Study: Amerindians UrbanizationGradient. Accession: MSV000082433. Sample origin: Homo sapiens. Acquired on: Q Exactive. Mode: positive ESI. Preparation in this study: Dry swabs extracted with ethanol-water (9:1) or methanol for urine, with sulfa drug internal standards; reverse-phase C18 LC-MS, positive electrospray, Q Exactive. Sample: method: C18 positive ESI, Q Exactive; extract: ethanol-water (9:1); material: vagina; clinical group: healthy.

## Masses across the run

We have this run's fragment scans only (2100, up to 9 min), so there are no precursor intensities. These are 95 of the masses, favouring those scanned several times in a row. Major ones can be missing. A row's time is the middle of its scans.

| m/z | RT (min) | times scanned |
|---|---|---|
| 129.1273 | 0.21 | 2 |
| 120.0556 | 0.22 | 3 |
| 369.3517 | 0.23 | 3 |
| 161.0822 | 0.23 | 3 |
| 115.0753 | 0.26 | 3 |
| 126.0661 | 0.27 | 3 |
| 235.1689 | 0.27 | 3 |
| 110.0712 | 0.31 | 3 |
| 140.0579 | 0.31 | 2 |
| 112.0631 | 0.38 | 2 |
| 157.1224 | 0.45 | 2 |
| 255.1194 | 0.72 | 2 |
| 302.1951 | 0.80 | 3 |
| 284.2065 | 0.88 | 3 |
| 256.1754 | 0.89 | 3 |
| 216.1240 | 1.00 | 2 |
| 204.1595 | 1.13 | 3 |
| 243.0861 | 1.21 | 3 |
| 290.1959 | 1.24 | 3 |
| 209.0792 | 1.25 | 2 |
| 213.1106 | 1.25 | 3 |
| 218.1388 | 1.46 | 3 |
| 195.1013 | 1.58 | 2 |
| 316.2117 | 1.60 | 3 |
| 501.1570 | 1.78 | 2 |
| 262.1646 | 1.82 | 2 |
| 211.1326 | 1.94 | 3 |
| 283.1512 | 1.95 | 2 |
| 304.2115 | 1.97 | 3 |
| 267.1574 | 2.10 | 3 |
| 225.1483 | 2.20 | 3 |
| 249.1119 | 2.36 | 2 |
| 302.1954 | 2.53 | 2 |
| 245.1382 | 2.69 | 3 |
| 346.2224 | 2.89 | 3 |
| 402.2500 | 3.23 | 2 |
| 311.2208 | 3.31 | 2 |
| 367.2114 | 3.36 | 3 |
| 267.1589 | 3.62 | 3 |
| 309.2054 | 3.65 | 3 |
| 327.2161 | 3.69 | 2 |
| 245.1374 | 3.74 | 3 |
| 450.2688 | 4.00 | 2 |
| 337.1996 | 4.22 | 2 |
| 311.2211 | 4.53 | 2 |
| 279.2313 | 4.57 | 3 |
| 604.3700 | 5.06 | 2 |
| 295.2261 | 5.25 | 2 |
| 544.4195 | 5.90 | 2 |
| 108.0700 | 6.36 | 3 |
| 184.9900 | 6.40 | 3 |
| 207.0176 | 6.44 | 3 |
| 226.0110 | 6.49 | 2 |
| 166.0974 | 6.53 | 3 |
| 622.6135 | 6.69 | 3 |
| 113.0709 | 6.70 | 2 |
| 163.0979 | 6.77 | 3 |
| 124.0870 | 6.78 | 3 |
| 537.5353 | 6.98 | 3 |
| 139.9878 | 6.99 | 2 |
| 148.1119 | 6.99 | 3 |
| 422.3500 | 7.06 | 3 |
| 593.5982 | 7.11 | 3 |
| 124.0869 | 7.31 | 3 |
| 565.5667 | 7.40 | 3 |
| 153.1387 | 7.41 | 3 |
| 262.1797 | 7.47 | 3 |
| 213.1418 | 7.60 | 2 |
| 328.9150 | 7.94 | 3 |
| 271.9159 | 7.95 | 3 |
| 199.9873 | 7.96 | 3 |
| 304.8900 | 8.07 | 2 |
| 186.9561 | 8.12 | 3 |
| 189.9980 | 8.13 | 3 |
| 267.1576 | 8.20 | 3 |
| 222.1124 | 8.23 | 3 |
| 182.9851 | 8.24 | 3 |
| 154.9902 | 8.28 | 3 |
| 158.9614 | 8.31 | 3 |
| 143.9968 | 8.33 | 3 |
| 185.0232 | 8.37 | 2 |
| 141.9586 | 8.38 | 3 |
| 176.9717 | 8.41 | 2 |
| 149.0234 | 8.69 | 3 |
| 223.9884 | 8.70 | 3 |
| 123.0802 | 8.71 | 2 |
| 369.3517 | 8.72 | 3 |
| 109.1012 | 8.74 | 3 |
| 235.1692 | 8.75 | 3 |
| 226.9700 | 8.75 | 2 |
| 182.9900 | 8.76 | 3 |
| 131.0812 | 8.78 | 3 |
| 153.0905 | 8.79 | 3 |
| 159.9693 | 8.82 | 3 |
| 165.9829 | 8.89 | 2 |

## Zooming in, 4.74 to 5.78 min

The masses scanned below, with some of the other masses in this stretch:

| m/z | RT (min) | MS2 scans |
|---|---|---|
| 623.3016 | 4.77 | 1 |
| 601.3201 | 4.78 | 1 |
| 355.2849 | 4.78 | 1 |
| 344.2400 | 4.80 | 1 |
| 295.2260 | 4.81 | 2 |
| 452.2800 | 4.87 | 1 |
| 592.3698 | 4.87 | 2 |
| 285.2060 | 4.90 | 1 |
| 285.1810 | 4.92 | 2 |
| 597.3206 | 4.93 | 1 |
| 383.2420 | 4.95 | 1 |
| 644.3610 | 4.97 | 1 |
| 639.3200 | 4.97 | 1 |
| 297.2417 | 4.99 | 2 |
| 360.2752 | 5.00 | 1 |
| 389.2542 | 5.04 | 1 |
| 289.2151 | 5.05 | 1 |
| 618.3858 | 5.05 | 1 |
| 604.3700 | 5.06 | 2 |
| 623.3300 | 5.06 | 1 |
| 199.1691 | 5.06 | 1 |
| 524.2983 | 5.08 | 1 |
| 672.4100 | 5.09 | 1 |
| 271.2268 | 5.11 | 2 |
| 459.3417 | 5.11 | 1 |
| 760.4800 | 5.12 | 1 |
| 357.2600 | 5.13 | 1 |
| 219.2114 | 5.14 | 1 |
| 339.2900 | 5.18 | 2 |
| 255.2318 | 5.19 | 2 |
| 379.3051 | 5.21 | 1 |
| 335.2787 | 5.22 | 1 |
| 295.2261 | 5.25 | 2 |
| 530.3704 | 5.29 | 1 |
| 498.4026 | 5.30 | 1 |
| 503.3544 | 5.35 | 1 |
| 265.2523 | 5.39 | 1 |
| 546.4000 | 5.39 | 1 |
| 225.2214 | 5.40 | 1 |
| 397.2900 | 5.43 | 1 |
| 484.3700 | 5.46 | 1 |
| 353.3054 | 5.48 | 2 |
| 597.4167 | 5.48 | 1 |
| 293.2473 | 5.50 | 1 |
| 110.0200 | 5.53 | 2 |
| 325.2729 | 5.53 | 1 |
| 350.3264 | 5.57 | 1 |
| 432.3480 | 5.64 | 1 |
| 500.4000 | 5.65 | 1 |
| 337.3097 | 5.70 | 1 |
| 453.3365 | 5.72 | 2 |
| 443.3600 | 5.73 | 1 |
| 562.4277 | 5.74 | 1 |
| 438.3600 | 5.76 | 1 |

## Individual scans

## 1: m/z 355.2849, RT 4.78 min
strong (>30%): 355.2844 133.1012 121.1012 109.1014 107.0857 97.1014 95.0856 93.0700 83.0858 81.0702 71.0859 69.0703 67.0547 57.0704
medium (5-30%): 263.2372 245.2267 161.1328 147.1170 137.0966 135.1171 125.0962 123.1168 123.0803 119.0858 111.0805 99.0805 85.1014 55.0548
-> Composition C21H39O4+; not identified further. (p = 1.00).
Fragment ions: 55.0548 = C4H7+ | 57.0704 = C4H9+ | 67.0547 = C5H7+ | 69.0703 = C5H9+ | 71.0859 = C5H11+ | 81.0702 = C6H9+ | 83.0858 = C6H11+ | 85.1014 = C6H13+ | 93.0700 = C7H9+ | 95.0856 = C7H11+ | 97.1014 = C7H13+ | 99.0805 = C6H11O+ | 107.0857 = C8H11+ | 109.1014 = C8H13+ | 111.0805 = C7H11O+ | 119.0858 = C9H11+ | 123.1168 = C9H15+ | 135.1171 = C10H15+ | 137.0966 = C9H13O+ | 147.1170 = C11H15+ | 161.1328 = C12H17+ | 245.2267 = C18H29+ | 263.2372 = C18H31O+ | 355.2844 = C21H39O4+ precursor

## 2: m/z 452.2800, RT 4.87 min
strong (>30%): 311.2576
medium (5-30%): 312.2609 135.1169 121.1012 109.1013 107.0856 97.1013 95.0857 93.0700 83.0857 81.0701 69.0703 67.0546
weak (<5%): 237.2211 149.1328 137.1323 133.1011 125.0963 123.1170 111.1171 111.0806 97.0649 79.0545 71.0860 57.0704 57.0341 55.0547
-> [M+H]+ of C21H42NO7P. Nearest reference: LPE 16:1; the fit is partial.
Fragment ions: 71.0860 = C5H11+ | 79.0545 = C6H7+ | 81.0701 = C6H9+ | 83.0857 = C6H11+ | 93.0700 = C7H9+ | 95.0857 = C7H11+ | 97.0649 = C6H9O+ | 97.1013 = C7H13+ | 107.0856 = C8H11+ | 109.1013 = C8H13+ | 111.0806 = C7H11O+ | 111.1171 = C8H15+ | 123.1170 = C9H15+ | 135.1169 = C10H15+ | 137.1323 = C10H17+ | 149.1328 = C11H17+ | 237.2211 = C16H29O+ | 311.2576 = C19H35O3+

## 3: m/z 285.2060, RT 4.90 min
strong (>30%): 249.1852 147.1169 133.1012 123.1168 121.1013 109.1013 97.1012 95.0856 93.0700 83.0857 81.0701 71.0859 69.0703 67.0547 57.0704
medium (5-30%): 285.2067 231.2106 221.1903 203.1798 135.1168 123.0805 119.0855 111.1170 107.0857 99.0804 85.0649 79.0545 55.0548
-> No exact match. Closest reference: Neodihydroprotolichesterinic acid, CC1C(=O)OC(CCCCCCCCCC(C)(C)C)C1C(=O)O ([M+H]+ 327.2530), shifted by -42.0470 (-C3H6). 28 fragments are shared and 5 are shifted. Formula C16H28O4, [M+H]+. The formula is firmer than the structure.
Fragment ions: 55.0548 = C4H7+ | 57.0704 = C4H9+ | 67.0547 = C5H7+ | 69.0703 = C5H9+ | 71.0859 = C5H11+ | 79.0545 = C6H7+ | 81.0701 = C6H9+ | 83.0857 = C6H11+ | 93.0700 = C7H9+ | 95.0856 = C7H11+ | 97.1012 = C7H13+ | 107.0857 = C8H11+ | 109.1013 = C8H13+ | 111.1170 = C8H15+ | 119.0855 = C9H11+ | 123.1168 = C9H15+ | 135.1168 = C10H15+ | 147.1169 = C11H15+ | 203.1798 = C15H23+ | 221.1903 = C15H25O+ | 249.1852 = C16H25O2+ | 285.2067 = C16H29O4+ precursor

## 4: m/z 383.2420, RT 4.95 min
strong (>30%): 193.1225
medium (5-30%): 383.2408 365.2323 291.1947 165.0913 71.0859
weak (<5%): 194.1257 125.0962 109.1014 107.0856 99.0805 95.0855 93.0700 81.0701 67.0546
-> Tentative composition C21H35O6+. (p = 0.78).
Fragment ions: 71.0859 = C5H11+ | 81.0701 = C6H9+ | 99.0805 = C6H11O+ | 165.0913 = C10H13O2+ | 193.1225 = C12H17O2+ | 291.1947 = C18H27O3+ | 365.2323 = C21H33O5+ | 383.2408 = C21H35O6+ precursor

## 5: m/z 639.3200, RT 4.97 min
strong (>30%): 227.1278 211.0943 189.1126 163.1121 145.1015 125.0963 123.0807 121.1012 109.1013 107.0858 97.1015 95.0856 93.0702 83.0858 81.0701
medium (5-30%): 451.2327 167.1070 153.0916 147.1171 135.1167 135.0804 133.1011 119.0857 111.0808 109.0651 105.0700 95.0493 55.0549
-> By mass alone: 163.1121 C11H15O+, 147.1171 C11H15+, 145.1015 C11H13+, 135.1167 C10H15+, 119.0857 C9H11+, 111.0808 C7H11O+, 109.1013 C8H13+, 109.0651 C7H9O+, 107.0858 C8H11+, 105.0700 C8H9+, 97.1015 C7H13+, 95.0856 C7H11+, 93.0702 C7H9+, 83.0858 C6H11+, 81.0701 C6H9+, 55.0549 C4H7+. Tentative formulas, best first: C33H51O10S+ 0.09.

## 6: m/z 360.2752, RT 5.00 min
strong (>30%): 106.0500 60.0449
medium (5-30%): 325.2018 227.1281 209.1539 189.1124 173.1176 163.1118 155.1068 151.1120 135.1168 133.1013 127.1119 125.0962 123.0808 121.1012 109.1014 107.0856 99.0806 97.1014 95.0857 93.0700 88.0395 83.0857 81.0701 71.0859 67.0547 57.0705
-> Ion C19H38NO5+, likely [M+H]+ of C19H37NO5; structure open. (p = 0.90).
Ranked candidates for C19H37NO5 [M+H]+: 10% O=C(CCCCCCCCCCCCCCCO)NC(CO)C(=O)O (in silico) | 4% 3-hydroxyhexadecanoyl serine, CCCCCCCCCCCCCC(O)CC(=O)NC(CO)C(=O)O (in silico) | 86% none of these
Fragment ions: 57.0705 = C4H9+ | 60.0449 = C2H6NO+ | 67.0547 = C5H7+ | 71.0859 = C5H11+ | 81.0701 = C6H9+ | 83.0857 = C6H11+ | 88.0395 = C3H6NO2+ | 93.0700 = C7H9+ | 95.0857 = C7H11+ | 97.1014 = C7H13+ | 99.0806 = C6H11O+ | 106.0500 = C3H8NO3+ | 107.0856 = C8H11+ | 109.1014 = C8H13+ | 127.1119 = C8H15O+ | 135.1168 = C10H15+ | 151.1120 = C10H15O+ | 155.1068 = C9H15O2+ | 163.1118 = C11H15O+ | 173.1176 = C9H17O3+ | 189.1124 = C9H17O4+

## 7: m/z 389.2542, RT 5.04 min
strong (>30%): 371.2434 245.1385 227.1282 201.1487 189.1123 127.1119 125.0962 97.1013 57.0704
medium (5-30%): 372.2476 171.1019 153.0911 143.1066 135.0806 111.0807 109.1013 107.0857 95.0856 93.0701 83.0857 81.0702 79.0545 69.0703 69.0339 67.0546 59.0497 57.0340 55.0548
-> Tentative composition C20H37O7+.
Fragment ions: 55.0548 = C4H7+ | 57.0340 = C3H5O+ | 57.0704 = C4H9+ | 59.0497 = C3H7O+ | 67.0546 = C5H7+ | 69.0339 = C4H5O+ | 69.0703 = C5H9+ | 79.0545 = C6H7+ | 81.0702 = C6H9+ | 83.0857 = C6H11+ | 93.0701 = C7H9+ | 95.0856 = C7H11+ | 97.1013 = C7H13+ | 107.0857 = C8H11+ | 109.1013 = C8H13+ | 111.0807 = C7H11O+ | 127.1119 = C8H15O+ | 143.1066 = C8H15O2+ | 153.0911 = C9H13O2+ | 171.1019 = C9H15O3+ | 189.1123 = C9H17O4+ | 201.1487 = C11H21O3+ | 227.1282 = C12H19O4+ | 245.1385 = C12H21O5+ | 371.2434 = C20H35O6+

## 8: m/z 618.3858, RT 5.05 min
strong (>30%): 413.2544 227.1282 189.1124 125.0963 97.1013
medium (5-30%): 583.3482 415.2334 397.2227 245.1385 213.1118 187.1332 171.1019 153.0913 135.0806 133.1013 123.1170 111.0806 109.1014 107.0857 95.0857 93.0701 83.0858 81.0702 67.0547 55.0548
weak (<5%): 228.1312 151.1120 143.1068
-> Tentative composition C31H56NO11+.
Fragment ions: 55.0548 = C4H7+ | 67.0547 = C5H7+ | 81.0702 = C6H9+ | 83.0858 = C6H11+ | 93.0701 = C7H9+ | 95.0857 = C7H11+ | 97.1013 = C7H13+ | 107.0857 = C8H11+ | 109.1014 = C8H13+ | 111.0806 = C7H11O+ | 123.1170 = C9H15+ | 143.1068 = C8H15O2+ | 151.1120 = C10H15O+ | 153.0913 = C9H13O2+ | 171.1019 = C9H15O3+ | 187.1332 = C10H19O3+ | 189.1124 = C9H17O4+ | 213.1118 = C11H17O4+ | 227.1282 = C12H19O4+ | 245.1385 = C12H21O5+ | 397.2227 = C21H33O7+ | 413.2544 = C22H37O7+ | 415.2334 = C21H35O8+ | 583.3482 = C31H51O10+

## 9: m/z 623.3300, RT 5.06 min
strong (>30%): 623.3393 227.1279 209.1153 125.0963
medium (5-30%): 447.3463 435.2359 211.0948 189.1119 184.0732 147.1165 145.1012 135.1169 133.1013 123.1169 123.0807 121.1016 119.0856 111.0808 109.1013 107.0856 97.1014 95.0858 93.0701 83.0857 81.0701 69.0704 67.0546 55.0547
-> By mass alone: 147.1165 C11H15+, 145.1012 C11H13+, 135.1169 C10H15+, 123.1169 C9H15+, 119.0856 C9H11+, 111.0808 C7H11O+, 109.1013 C8H13+, 107.0856 C8H11+, 97.1014 C7H13+, 95.0858 C7H11+, 93.0701 C7H9+, 83.0857 C6H11+, 81.0701 C6H9+, 69.0704 C5H9+, 67.0546 C5H7+, 55.0547 C4H7+.

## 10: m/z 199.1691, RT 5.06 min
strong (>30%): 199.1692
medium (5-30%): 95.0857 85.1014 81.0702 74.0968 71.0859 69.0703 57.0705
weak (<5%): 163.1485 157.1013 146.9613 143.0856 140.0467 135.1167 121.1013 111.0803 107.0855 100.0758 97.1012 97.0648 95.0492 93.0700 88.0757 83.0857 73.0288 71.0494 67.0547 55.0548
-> Ion C12H23O2+, likely [M+H]+ of C12H22O2; structure open. (p = 0.75).
Fragment ions: 55.0548 = C4H7+ | 57.0705 = C4H9+ | 67.0547 = C5H7+ | 69.0703 = C5H9+ | 71.0494 = C4H7O+ | 71.0859 = C5H11+ | 73.0288 = C3H5O2+ | 81.0702 = C6H9+ | 83.0857 = C6H11+ | 85.1014 = C6H13+ | 93.0700 = C7H9+ | 95.0492 = C6H7O+ | 95.0857 = C7H11+ | 97.0648 = C6H9O+ | 97.1012 = C7H13+ | 107.0855 = C8H11+ | 111.0803 = C7H11O+ | 135.1167 = C10H15+ | 163.1485 = C12H19+ | 199.1692 = C12H23O2+ precursor

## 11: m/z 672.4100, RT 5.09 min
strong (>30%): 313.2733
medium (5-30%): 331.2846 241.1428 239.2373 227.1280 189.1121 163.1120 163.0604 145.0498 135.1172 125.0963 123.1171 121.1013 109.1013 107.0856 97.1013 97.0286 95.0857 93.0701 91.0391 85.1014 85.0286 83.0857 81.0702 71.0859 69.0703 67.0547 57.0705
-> By mass alone: 135.1172 C10H15+, 123.1171 C9H15+, 109.1013 C8H13+, 107.0856 C8H11+, 97.1013 C7H13+, 95.0857 C7H11+, 93.0701 C7H9+, 91.0391 C3H7O3+, 85.1014 C6H13+, 85.0286 C4H5O2+, 83.0857 C6H11+, 81.0702 C6H9+, 71.0859 C5H11+, 69.0703 C5H9+, 67.0547 C5H7+, 57.0705 C4H9+. Tentative formulas, best first: C38H58NO9+ 0.33.

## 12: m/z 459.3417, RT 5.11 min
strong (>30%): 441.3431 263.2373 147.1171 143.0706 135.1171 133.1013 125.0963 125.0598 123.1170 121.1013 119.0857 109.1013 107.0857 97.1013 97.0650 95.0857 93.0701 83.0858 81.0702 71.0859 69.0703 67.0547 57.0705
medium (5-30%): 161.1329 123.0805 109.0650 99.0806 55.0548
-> Tentative composition C27H48NaO4+. This ion alone may not settle the call. (p = 0.64).
Fragment ions: 55.0548 = C4H7+ | 57.0705 = C4H9+ | 67.0547 = C5H7+ | 69.0703 = C5H9+ | 71.0859 = C5H11+ | 81.0702 = C6H9+ | 83.0858 = C6H11+ | 93.0701 = C7H9+ | 95.0857 = C7H11+ | 97.0650 = C6H9O+ | 97.1013 = C7H13+ | 99.0806 = C6H11O+ | 107.0857 = C8H11+ | 109.0650 = C7H9O+ | 109.1013 = C8H13+ | 119.0857 = C9H11+ | 123.1170 = C9H15+ | 125.0598 = C7H9O2+ | 135.1171 = C10H15+ | 143.0706 = C7H11O3+ | 147.1171 = C11H15+ | 161.1329 = C12H17+ | 263.2373 = C18H31O+

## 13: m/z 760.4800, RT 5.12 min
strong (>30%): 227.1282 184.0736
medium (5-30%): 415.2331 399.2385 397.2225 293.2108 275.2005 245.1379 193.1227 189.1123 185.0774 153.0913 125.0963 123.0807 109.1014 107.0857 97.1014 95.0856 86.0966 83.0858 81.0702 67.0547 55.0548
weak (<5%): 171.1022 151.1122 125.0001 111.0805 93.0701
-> By mass alone: 109.1014 C8H13+, 107.0857 C8H11+, 97.1014 C7H13+, 95.0856 C7H11+, 86.0966 C5H12N+, 83.0858 C6H11+, 81.0702 C6H9+, 67.0547 C5H7+, 55.0548 C4H7+.

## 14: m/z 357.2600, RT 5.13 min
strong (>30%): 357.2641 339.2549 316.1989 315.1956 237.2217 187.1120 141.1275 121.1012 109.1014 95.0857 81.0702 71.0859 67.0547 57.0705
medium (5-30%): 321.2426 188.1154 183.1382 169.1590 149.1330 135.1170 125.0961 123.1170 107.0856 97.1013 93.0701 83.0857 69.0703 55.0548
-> Composition C18H38NaO5+; not identified further. (p = 0.93). Likely class: Organooxygen compounds. This ion alone may not settle the call.
Fragment ions: 55.0548 = C4H7+ | 57.0705 = C4H9+ | 67.0547 = C5H7+ | 69.0703 = C5H9+ | 71.0859 = C5H11+ | 81.0702 = C6H9+ | 83.0857 = C6H11+ | 93.0701 = C7H9+ | 95.0857 = C7H11+ | 97.1013 = C7H13+ | 107.0856 = C8H11+ | 109.1014 = C8H13+ | 123.1170 = C9H15+ | 135.1170 = C10H15+ | 141.1275 = C9H17O+ | 149.1330 = C11H17+ | 169.1590 = C11H21O+ | 183.1382 = C11H19O2+ | 237.2217 = C16H29O+ | 357.2641 = C18H38NaO5+ precursor

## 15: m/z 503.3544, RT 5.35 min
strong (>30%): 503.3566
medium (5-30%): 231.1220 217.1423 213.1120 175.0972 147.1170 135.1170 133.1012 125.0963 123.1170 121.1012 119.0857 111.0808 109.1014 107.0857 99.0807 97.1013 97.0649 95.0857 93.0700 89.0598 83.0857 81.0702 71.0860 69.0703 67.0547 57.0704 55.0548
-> Ion C25H52NaO8+, likely [M+Na]+ of C25H52O8; structure open. This ion alone may not settle the call. (p = 0.90).
Fragment ions: 55.0548 = C4H7+ | 57.0704 = C4H9+ | 67.0547 = C5H7+ | 69.0703 = C5H9+ | 71.0860 = C5H11+ | 81.0702 = C6H9+ | 83.0857 = C6H11+ | 89.0598 = C4H9O2+ | 93.0700 = C7H9+ | 95.0857 = C7H11+ | 97.0649 = C6H9O+ | 97.1013 = C7H13+ | 99.0807 = C6H11O+ | 107.0857 = C8H11+ | 109.1014 = C8H13+ | 111.0808 = C7H11O+ | 119.0857 = C9H11+ | 123.1170 = C9H15+ | 135.1170 = C10H15+ | 147.1170 = C11H15+ | 175.0972 = C8H15O4+ | 213.1120 = C11H17O4+ | 217.1423 = C11H21O4+ | 231.1220 = C11H19O5+ | 503.3566 = C25H52NaO8+ precursor

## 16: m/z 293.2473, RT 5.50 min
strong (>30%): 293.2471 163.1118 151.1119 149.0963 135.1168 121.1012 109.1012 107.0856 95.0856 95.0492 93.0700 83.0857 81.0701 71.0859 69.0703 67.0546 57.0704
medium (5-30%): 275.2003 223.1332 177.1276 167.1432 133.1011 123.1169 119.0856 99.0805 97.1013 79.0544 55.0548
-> Composition C19H33O2+; not identified further. (p = 0.91).
Fragment ions: 55.0548 = C4H7+ | 57.0704 = C4H9+ | 67.0546 = C5H7+ | 69.0703 = C5H9+ | 71.0859 = C5H11+ | 79.0544 = C6H7+ | 81.0701 = C6H9+ | 83.0857 = C6H11+ | 93.0700 = C7H9+ | 95.0492 = C6H7O+ | 95.0856 = C7H11+ | 97.1013 = C7H13+ | 99.0805 = C6H11O+ | 107.0856 = C8H11+ | 109.1012 = C8H13+ | 119.0856 = C9H11+ | 123.1169 = C9H15+ | 135.1168 = C10H15+ | 149.0963 = C10H13O+ | 151.1119 = C10H15O+ | 163.1118 = C11H15O+ | 167.1432 = C11H19O+ | 177.1276 = C12H17O+ | 293.2471 = C19H33O2+ precursor

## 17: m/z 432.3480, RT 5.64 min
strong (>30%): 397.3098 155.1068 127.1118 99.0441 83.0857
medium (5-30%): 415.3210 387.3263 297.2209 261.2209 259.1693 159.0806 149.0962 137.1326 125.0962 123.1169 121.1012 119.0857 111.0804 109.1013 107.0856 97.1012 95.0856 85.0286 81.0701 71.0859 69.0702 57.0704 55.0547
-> Formula only (level 4): ion C27H46NO3+; adduct uncertain.
Fragment ions: 55.0547 = C4H7+ | 57.0704 = C4H9+ | 69.0702 = C5H9+ | 71.0859 = C5H11+ | 81.0701 = C6H9+ | 83.0857 = C6H11+ | 85.0286 = C4H5O2+ | 95.0856 = C7H11+ | 97.1012 = C7H13+ | 99.0441 = C5H7O2+ | 107.0856 = C8H11+ | 109.1013 = C8H13+ | 111.0804 = C7H11O+ | 119.0857 = C9H11+ | 123.1169 = C9H15+ | 127.1118 = C8H15O+ | 137.1326 = C10H17+ | 149.0962 = C10H13O+ | 155.1068 = C9H15O2+ | 159.0806 = C11H11O+ | 259.1693 = C17H23O2+ | 261.2209 = C18H29O+ | 387.3263 = C26H43O2+ | 397.3098 = C27H41O2+ | 415.3210 = C27H43O3+

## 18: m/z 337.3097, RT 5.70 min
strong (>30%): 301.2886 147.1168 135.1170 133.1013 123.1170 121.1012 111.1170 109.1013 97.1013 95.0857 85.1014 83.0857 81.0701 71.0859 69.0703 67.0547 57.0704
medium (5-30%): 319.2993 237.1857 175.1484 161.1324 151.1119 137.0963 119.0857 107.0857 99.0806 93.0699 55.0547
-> Level 3: related to FA 18:2, with +C4H8 (+56.0626 Da). (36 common, 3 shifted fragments) Likely C22H40O2, observed as [M+H]+. Reads as C4H8 more (longer chain). The formula is firmer than the structure.
Fragment ions: 57.0704 = C4H9+ | 67.0547 = C5H7+ | 69.0703 = C5H9+ | 71.0859 = C5H11+ | 81.0701 = C6H9+ | 83.0857 = C6H11+ | 85.1014 = C6H13+ | 93.0699 = C7H9+ | 95.0857 = C7H11+ | 97.1013 = C7H13+ | 99.0806 = C6H11O+ | 107.0857 = C8H11+ | 109.1013 = C8H13+ | 111.1170 = C8H15+ | 119.0857 = C9H11+ | 123.1170 = C9H15+ | 135.1170 = C10H15+ | 137.0963 = C9H13O+ | 147.1168 = C11H15+ | 151.1119 = C10H15O+ | 161.1324 = C12H17+ | 175.1484 = C13H19+ | 301.2886 = C22H37+ | 319.2993 = C22H39O+

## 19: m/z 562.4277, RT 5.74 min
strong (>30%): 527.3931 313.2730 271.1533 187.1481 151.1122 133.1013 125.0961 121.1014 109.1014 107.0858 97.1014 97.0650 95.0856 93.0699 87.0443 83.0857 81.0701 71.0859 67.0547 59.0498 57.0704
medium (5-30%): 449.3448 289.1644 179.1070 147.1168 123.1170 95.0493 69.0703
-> Ion C30H60NO8+, likely [M+NH4]+ of C30H56O8; structure open. (p = 0.98).
Fragment ions: 57.0704 = C4H9+ | 59.0498 = C3H7O+ | 67.0547 = C5H7+ | 69.0703 = C5H9+ | 71.0859 = C5H11+ | 81.0701 = C6H9+ | 83.0857 = C6H11+ | 87.0443 = C4H7O2+ | 93.0699 = C7H9+ | 95.0493 = C6H7O+ | 95.0856 = C7H11+ | 97.0650 = C6H9O+ | 97.1014 = C7H13+ | 107.0858 = C8H11+ | 109.1014 = C8H13+ | 123.1170 = C9H15+ | 147.1168 = C11H15+ | 151.1122 = C10H15O+ | 179.1070 = C11H15O2+ | 187.1481 = C14H19+ | 271.1533 = C14H23O5+ | 289.1644 = C14H25O6+ | 313.2730 = C19H37O3+ | 527.3931 = C30H55O7+

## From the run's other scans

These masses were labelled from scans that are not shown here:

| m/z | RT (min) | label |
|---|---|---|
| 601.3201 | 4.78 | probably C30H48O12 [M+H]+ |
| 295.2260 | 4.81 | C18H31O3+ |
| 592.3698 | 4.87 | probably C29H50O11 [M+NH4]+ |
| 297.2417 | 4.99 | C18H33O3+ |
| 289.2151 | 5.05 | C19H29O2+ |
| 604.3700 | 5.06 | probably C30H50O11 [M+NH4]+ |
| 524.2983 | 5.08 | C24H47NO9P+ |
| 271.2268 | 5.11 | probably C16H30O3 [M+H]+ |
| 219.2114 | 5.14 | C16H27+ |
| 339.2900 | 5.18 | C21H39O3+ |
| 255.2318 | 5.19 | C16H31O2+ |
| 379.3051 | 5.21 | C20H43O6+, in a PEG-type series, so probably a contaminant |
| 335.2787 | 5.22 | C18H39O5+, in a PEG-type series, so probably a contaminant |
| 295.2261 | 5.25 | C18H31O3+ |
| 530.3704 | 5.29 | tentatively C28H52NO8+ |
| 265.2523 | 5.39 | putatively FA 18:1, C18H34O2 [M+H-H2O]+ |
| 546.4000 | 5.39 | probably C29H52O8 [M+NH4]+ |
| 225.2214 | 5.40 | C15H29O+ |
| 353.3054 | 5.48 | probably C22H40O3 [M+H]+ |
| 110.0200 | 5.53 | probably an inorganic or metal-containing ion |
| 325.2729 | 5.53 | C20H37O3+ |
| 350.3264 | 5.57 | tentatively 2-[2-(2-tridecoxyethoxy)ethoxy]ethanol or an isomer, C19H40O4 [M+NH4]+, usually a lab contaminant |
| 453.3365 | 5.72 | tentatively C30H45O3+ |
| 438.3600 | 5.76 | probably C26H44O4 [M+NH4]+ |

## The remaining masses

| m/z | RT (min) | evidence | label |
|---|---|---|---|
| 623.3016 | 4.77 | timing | probably [M+Na]+ of the molecule that gives 601.3201 (C30H48O12) |
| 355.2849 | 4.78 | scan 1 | C21H39O4+ |
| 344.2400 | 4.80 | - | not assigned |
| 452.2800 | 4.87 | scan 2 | tentatively LPE 16:1 or an isomer, C21H42NO7P [M+H]+ |
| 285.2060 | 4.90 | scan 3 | probably C16H28O4 [M+H]+ |
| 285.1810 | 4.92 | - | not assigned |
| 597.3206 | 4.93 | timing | probably [M+Na]+ of the molecule that gives 592.3698 (C29H50O11) |
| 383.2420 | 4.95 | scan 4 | tentatively C21H35O6+ |
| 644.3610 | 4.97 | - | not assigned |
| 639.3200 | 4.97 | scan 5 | not assigned |
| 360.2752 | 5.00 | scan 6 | probably C19H37NO5 [M+H]+ |
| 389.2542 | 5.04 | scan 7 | tentatively C20H37O7+ |
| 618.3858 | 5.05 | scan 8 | tentatively C31H56NO11+ |
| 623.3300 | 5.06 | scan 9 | not assigned |
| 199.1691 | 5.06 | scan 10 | probably C12H22O2 [M+H]+ |
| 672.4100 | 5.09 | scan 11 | not assigned |
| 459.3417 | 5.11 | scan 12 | tentatively C27H48NaO4+ |
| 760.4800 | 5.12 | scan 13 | not assigned |
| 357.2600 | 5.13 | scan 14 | probably C18H38NaO5+ |
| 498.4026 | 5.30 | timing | probably [M+NH4]+ of the molecule that gives 503.3544 (C25H52O8) |
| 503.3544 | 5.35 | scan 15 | probably C25H52O8 [M+Na]+ |
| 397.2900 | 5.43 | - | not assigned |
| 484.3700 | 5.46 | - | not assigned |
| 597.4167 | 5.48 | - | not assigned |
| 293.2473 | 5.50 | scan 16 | C19H33O2+ |
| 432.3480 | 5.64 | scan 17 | C27H46NO3+ |
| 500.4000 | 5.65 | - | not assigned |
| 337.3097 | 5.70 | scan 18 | probably C22H40O2 [M+H]+ |
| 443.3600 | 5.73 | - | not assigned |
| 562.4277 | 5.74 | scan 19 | probably C30H56O8 [M+NH4]+ |

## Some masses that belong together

- At 4.78 min, 2 masses probably come from one molecule, C30H48O12: 601.3201 [M+H]+ and 623.3016 [M+Na]+.
- At 4.87 min, 2 masses probably come from one molecule, C29H50O11: 592.3698 [M+NH4]+ and 597.3206 [M+Na]+.
- At 5.35 min, 2 masses probably come from one molecule, C25H52O8: 503.3544 [M+Na]+ and 498.4026 [M+NH4]+.